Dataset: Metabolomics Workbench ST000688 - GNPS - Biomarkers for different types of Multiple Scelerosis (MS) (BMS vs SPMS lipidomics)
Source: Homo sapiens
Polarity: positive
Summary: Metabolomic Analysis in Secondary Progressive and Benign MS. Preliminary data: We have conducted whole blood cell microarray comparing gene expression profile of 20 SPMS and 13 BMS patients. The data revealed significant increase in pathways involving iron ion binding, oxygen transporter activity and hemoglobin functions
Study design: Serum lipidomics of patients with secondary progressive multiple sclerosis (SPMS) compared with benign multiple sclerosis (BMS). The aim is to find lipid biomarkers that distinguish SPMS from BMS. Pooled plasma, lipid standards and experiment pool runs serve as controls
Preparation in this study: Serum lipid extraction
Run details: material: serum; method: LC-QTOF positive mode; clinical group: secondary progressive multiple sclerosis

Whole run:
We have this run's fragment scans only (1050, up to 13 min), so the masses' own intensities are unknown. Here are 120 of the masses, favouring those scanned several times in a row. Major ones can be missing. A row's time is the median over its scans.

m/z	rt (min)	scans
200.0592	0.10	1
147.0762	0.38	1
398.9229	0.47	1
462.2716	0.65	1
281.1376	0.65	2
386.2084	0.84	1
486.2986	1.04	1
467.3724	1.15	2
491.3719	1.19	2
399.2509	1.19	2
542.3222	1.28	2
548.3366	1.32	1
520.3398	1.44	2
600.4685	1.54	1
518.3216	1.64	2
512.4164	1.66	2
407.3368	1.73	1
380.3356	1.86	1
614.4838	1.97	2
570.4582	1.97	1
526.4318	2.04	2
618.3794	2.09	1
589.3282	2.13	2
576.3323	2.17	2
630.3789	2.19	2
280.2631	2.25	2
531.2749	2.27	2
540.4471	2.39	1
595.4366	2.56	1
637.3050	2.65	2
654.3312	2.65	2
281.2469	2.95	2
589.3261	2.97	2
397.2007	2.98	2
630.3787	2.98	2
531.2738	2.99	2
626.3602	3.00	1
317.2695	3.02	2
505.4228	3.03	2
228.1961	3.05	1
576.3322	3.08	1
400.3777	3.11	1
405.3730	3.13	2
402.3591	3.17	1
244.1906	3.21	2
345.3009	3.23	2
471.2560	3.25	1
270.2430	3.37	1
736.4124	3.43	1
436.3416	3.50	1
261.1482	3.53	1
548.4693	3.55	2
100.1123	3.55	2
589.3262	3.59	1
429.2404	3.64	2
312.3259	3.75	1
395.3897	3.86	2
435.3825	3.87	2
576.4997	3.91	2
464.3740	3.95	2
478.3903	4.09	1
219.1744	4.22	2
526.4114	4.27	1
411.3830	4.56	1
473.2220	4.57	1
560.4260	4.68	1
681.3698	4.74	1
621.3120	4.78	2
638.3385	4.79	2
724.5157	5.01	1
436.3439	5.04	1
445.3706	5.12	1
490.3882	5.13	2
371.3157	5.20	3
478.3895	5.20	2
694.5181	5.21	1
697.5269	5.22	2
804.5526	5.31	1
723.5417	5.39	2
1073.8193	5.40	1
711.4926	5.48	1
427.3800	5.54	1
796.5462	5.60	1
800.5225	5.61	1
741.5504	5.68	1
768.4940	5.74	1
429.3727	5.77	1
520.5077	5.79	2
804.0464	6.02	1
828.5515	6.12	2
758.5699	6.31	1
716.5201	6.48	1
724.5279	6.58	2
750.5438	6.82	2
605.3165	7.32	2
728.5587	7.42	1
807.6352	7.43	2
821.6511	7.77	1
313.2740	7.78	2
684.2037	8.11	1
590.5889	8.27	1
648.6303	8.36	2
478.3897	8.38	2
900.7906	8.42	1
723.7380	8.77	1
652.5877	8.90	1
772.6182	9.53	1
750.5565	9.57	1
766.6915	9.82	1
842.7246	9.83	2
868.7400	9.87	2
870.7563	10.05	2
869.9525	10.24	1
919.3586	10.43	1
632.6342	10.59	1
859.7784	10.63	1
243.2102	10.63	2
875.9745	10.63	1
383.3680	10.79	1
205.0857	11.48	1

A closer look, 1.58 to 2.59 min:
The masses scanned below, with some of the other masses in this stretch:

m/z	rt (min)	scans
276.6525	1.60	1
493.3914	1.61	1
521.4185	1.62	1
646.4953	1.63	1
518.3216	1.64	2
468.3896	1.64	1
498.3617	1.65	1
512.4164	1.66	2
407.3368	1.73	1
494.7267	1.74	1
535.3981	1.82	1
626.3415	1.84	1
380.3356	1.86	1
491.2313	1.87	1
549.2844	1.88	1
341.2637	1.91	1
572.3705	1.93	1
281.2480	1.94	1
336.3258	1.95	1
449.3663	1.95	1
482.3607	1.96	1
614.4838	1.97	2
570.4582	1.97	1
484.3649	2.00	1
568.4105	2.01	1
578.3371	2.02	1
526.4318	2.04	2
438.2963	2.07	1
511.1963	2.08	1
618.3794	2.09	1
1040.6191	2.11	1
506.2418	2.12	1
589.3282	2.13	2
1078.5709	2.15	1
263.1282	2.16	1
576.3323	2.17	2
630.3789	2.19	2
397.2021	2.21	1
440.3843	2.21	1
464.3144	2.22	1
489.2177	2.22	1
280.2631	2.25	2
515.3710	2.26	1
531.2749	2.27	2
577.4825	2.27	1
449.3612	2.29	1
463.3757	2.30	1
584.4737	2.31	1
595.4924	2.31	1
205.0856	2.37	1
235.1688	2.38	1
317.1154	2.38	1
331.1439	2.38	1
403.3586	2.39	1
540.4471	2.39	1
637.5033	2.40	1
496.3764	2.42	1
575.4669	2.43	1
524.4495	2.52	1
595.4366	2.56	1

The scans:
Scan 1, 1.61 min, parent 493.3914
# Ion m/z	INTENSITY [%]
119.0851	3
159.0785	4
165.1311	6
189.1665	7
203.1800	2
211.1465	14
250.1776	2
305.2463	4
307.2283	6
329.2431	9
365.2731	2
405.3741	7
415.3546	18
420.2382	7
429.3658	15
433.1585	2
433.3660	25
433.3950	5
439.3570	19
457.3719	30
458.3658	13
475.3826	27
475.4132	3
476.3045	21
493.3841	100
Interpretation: Precursor loses 3 H2O to 439.3570, C2H4O2 to 433.3660. Small ions: 119.0851 C9H11+.

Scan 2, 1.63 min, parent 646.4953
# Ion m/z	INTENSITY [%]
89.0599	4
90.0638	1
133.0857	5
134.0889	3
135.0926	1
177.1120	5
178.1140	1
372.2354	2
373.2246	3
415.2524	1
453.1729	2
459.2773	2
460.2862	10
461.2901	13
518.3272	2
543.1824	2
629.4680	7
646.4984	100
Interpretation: Precursor loses NH3 to 629.4680. Small ions: 89.0599 C4H9O2+. Often a marker: 89.0599 (polyethylene glycol unit); isomers are possible.

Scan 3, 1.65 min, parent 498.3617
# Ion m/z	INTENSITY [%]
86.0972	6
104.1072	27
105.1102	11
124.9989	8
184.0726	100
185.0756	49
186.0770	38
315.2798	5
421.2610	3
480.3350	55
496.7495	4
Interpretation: Small ions: 104.1072 C5H14NO+, 86.0972 C5H12N+. Often a marker: 104.1072 (choline); isomers are possible.

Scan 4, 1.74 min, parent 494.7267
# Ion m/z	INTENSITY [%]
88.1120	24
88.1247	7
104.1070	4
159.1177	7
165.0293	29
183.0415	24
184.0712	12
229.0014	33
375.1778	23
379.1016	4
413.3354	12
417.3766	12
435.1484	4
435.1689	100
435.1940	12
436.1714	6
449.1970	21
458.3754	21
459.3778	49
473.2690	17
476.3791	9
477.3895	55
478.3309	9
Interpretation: Small ions: 159.1177 C12H15+, 88.1120 C5H14N+.

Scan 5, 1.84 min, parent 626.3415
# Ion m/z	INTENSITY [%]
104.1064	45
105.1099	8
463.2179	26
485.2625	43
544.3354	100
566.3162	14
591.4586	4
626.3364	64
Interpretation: Precursor loses C2H4O2 to 566.3162. Small ions: 104.1064 C5H14NO+. Often a marker: 104.1064 (choline); isomers are possible.

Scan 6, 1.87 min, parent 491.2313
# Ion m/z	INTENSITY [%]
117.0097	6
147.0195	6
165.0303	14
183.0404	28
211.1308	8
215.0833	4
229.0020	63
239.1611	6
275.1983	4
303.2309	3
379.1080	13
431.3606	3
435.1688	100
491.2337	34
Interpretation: Best ion formula, uncertain: C23H41O7P2+. Confidence 0.59.
Peaks: m/z 147.0195 C5H8O3P+; m/z 165.0303 C5H10O4P+; m/z 211.1308 C12H19O3+; m/z 229.0020 C5H11O6P2+; m/z 275.1983 C18H27O2+; m/z 379.1080 C15H25O7P2+; m/z 435.1688 C19H33O7P2+ (loss of C4H8); m/z 491.2337 precursor

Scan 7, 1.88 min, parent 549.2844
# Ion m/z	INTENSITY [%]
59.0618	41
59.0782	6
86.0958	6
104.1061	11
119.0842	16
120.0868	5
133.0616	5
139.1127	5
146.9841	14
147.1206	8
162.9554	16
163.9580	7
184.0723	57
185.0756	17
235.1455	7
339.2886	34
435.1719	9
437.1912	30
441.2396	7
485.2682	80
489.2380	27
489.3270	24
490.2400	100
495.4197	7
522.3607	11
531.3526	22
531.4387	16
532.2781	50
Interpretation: Precursor loses CH2O2 + H2O to 485.2682. Small ions: 104.1061 C5H14NO+, 86.0958 C5H12N+.

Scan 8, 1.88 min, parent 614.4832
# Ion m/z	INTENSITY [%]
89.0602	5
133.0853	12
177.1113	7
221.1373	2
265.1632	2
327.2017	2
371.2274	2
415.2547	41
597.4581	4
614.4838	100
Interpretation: Ion C31H68NO10+, likely [M+NH4]+ of C31H64O10; structure open. Confidence 0.85.
Ranked candidates for C31H64O10 [M+NH4]+: CCCCCCCCCCCCCOCCOCCOCCOCCOCCOCCOCCOCCOCCO 0.05; CCCCCCCC(CCCCC)OCCOCCOCCOCCOCCOCCOCCOCCOCCO 0.05; CCCCCCCCCCCC(C)OCCOCCOCCOCCOCCOCCOCCOCCOCCO (in silico) 0.03; something else 0.87
Peaks: m/z 89.0602 C4H9O2+; m/z 133.0853 C6H13O3+; m/z 177.1113 C8H17O4+; m/z 221.1373 C10H21O5+; m/z 327.2017 C14H31O8+; m/z 371.2274 C16H35O9+; m/z 415.2547 C18H39O10+; m/z 597.4581 C31H65O10+ (loss of NH3); m/z 614.4838 precursor

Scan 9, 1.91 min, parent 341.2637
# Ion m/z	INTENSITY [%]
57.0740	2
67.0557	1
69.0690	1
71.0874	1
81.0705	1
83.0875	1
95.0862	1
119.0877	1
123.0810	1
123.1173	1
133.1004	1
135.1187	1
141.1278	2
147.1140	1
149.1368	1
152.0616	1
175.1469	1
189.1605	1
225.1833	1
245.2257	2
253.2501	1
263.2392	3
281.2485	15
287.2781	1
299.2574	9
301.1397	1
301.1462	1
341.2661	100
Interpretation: Small ions: 141.1278 C9H17O+, 133.1004 C10H13+, 123.1173 C9H15+, 123.0810 C8H11O+, 95.0862 C7H11+, 81.0705 C6H9+, 69.0690 C5H9+.

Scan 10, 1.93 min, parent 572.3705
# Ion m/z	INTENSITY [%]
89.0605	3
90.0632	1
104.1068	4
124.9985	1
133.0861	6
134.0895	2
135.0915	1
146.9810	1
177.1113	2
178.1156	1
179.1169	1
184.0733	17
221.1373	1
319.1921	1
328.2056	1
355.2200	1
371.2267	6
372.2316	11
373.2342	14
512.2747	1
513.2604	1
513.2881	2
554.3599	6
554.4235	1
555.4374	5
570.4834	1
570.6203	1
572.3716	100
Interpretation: Ion C30H55NO7P+, likely [M+H]+ of C30H54NO7P; structure open. Confidence 0.81. Class: Glycerophospholipids.
Peaks: m/z 104.1068 C5H14NO+; m/z 184.0733 C5H15NO4P+; m/z 372.2316 C19H35NO4P+; m/z 373.2342 C16H38O7P+; m/z 554.3599 C30H53NO6P+ (loss of H2O); m/z 572.3716 precursor

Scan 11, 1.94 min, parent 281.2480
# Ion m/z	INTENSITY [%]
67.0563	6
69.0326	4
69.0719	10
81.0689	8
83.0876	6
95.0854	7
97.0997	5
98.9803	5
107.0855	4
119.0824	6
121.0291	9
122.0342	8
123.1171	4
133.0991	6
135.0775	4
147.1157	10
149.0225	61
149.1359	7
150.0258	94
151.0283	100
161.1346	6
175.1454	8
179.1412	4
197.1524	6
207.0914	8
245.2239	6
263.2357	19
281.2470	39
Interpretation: The ion is C18H33O2+. This scan alone may not settle the call. Much of the strong signal is not assigned to this ion.

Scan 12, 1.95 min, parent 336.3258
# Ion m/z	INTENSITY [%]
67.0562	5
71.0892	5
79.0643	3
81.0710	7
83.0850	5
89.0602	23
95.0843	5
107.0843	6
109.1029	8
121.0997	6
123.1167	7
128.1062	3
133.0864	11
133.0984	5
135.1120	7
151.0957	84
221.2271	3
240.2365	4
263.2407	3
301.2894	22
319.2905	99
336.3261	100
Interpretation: Best ion formula, uncertain: C22H42NO+. Much of the strong signal is not assigned to this ion.

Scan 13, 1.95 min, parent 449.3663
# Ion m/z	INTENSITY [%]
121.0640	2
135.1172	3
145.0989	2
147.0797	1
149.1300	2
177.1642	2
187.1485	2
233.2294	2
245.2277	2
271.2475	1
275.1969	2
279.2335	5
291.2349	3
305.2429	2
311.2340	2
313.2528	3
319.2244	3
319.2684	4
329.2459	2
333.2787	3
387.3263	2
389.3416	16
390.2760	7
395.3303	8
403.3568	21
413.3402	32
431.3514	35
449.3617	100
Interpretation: Best ion formula, uncertain: C28H49O4+. This scan alone may not settle the call. Confidence 0.90.
Ranked candidates for C28H48O4 [M+H]+: Typhasterol, CC(C)C(C)C(O)C(O)C(C)C1CCC2C3CC(=O)C4CC(O)CCC4(C)C3CCC12C 0.10; C=C(CCC(C)C1CCC2C3CC(O)C4(O)CC(O)CCC4(CO)C3CCC12C)C(C)C 0.06; CC(C)CCCC(C)C1CCC2C(CC(=O)O)C(C3(C)CCC(O)CC3=O)CCC2(C)C1 0.05; something else 0.79
Peaks: m/z 121.0640 C8H9O+; m/z 135.1172 C10H15+; m/z 147.0797 C10H11O+; m/z 177.1642 C13H21+; m/z 187.1485 C14H19+; m/z 245.2277 C18H29+; m/z 319.2244 C20H31O3+; m/z 333.2787 C22H37O2+; m/z 387.3263 C26H43O2+ (loss of C2H6O2); m/z 389.3416 C26H45O2+ (loss of C2H4O2); m/z 395.3303 C28H43O+ (loss of 3 H2O); m/z 403.3568 C27H47O2+ (loss of CH2O2); m/z 413.3402 C28H45O2+ (loss of 2 H2O); m/z 431.3514 C28H47O3+ (loss of H2O); m/z 449.3617 precursor

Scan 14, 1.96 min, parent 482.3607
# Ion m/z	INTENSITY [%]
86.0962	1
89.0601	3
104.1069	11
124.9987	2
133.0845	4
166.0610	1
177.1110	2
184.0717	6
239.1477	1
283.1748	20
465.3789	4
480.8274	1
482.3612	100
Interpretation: Best ion formula, uncertain: C24H53NO6P+.

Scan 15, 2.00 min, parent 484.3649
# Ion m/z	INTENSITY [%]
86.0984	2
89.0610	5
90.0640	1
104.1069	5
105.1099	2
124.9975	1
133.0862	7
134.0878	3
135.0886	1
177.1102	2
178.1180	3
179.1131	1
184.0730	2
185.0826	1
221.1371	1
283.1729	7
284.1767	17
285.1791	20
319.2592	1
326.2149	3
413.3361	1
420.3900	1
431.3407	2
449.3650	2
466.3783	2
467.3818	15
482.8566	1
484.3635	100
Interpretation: Small ions: 133.0862 C6H13O3+, 104.1069 C5H14NO+. Often a marker: 133.0862 (polyethylene glycol unit), 104.1069 (choline); isomers are possible.

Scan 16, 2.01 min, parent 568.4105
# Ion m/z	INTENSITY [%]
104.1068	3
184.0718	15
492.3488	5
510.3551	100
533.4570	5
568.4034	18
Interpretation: Candidate ion formulas, none certain: C34H54N3O4+, score 0.08.

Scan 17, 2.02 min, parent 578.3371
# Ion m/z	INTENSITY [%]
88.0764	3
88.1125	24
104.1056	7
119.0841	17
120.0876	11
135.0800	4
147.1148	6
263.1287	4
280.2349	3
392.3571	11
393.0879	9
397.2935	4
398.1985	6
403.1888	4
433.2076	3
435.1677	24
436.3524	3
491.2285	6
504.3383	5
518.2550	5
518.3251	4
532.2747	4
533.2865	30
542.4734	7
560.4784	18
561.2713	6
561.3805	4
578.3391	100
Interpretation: Small ions: 104.1056 C5H14NO+, 88.1125 C5H14N+, 88.0764 C4H10NO+. Often a marker: 104.1056 (choline); isomers are possible.

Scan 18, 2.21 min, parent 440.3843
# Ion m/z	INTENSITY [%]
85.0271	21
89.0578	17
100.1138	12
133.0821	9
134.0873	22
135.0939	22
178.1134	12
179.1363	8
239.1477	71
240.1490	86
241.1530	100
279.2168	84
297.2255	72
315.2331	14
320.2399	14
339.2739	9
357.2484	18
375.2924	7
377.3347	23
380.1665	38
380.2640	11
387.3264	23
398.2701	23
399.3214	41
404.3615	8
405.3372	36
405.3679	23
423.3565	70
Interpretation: Precursor loses NH3 to 423.3565. Candidate ion formulas, none certain: C25H50N3O3+, score 0.73. If right, neutral C25H49N3O3, [M+H]+. If C25H50N3O3+: fragments: 423.3565 C25H47N2O3+, 404.3615 C25H46N3O+, 241.1530 C12H21N2O3+.

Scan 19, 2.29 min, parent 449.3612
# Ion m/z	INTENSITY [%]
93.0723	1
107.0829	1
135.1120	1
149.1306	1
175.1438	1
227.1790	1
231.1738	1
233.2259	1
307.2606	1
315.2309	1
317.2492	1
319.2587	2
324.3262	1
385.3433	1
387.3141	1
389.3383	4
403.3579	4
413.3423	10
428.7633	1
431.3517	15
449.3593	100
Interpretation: Best ion formula, uncertain: C26H50NaO4+. Another ion of the same compound would help confirm this. Confidence 0.68.
Peaks: m/z 227.1790 C17H23+; m/z 233.2259 C17H29+; m/z 319.2587 C19H36NaO2+; m/z 385.3433 C25H46NaO+ (loss of CH2O2 + H2O); m/z 389.3383 C24H46NaO2+ (loss of C2H4O2); m/z 431.3517 C26H48NaO3+ (loss of H2O); m/z 449.3593 precursor

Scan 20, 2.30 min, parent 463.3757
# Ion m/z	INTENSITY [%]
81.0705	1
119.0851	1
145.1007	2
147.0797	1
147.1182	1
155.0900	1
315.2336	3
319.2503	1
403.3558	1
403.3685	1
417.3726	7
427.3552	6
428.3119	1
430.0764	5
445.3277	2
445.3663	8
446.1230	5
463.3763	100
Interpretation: Precursor loses 2 H2O to 427.3552. Candidate ion formulas, none certain: C29H51O4+, score 0.81. If C29H51O4+: assigned ions: 445.3663 C29H49O3+, 427.3552 C29H47O2+, 417.3726 C28H49O2+, 403.3558 C27H47O2+, 147.0797 C10H11O+, 145.1007 C11H13+, 119.0851 C9H11+, 81.0705 C6H9+.

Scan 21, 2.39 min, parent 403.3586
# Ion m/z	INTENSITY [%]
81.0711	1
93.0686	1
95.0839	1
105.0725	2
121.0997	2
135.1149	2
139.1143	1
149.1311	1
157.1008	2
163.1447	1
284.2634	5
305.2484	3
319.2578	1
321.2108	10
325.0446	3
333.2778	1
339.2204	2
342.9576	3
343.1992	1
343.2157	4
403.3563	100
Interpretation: Best ion formula, uncertain: C27H47O2+.

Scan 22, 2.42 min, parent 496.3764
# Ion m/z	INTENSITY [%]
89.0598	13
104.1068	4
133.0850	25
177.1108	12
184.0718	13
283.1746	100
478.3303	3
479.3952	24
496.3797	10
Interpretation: Best ion formula, uncertain: C25H55NO6P+.

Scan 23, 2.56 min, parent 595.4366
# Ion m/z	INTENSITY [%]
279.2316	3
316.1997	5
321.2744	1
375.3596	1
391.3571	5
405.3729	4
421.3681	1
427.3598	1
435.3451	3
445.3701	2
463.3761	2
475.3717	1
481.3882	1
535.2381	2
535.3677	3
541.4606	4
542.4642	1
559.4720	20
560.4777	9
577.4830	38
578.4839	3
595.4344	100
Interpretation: Best ion formula, uncertain: C36H60NaO5+. Another ion of the same compound would help confirm this.

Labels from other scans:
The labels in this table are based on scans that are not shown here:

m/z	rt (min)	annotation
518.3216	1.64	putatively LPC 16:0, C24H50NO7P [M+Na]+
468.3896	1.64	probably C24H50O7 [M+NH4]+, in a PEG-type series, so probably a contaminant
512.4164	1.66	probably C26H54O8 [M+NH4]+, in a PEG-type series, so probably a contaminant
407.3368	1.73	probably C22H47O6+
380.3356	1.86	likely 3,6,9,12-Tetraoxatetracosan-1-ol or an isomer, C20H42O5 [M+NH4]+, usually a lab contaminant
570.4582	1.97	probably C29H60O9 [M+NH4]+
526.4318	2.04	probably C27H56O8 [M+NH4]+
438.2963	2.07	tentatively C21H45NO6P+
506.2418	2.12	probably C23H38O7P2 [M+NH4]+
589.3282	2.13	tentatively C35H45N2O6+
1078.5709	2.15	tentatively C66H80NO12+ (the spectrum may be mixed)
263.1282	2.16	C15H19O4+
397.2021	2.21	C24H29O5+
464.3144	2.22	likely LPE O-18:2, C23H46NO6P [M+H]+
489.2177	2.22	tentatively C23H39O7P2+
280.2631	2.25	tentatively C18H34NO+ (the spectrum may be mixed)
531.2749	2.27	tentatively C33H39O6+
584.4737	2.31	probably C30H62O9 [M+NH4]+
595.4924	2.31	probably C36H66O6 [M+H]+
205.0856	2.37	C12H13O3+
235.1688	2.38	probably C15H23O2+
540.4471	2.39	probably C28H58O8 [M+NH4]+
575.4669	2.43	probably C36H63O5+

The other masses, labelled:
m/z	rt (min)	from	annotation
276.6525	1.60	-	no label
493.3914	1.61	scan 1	no label
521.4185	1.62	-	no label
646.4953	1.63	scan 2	no label
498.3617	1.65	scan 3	no label
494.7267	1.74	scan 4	no label
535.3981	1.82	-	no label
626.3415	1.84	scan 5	no label
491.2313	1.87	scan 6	tentatively C23H41O7P2+
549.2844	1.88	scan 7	no label
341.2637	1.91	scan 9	no label
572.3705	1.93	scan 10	probably C30H54NO7P [M+H]+
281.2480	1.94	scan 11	probably C18H33O2+ (the spectrum may be mixed)
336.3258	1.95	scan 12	tentatively C22H42NO+ (the spectrum may be mixed)
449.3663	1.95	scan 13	tentatively C28H49O4+
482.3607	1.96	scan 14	tentatively C24H53NO6P+
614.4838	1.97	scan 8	probably C31H64O10 [M+NH4]+
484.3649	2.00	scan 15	no label
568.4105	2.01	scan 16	no label
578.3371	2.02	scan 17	no label
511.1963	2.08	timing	probably [M+Na]+ of the molecule that gives 506.2418 (C23H38O7P2)
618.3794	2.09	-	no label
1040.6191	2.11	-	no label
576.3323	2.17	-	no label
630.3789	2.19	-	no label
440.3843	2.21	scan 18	no label
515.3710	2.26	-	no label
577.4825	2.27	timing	probably [M+H-H2O]+ of the molecule that gives 595.4924 (C36H66O6)
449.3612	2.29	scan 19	tentatively C26H50NaO4+
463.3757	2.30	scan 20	no label
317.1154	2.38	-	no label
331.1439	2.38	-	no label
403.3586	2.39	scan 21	tentatively C27H47O2+
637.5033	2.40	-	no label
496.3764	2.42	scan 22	tentatively C25H55NO6P+
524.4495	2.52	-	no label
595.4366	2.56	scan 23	tentatively C36H60NaO5+

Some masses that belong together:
- At 2.12 min, 2 masses probably come from one molecule, C23H38O7P2: 506.2418 [M+NH4]+ and 511.1963 [M+Na]+.
- At 2.31 min, 2 masses probably come from one molecule, C36H66O6: 595.4924 [M+H]+ and 577.4825 [M+H-H2O]+.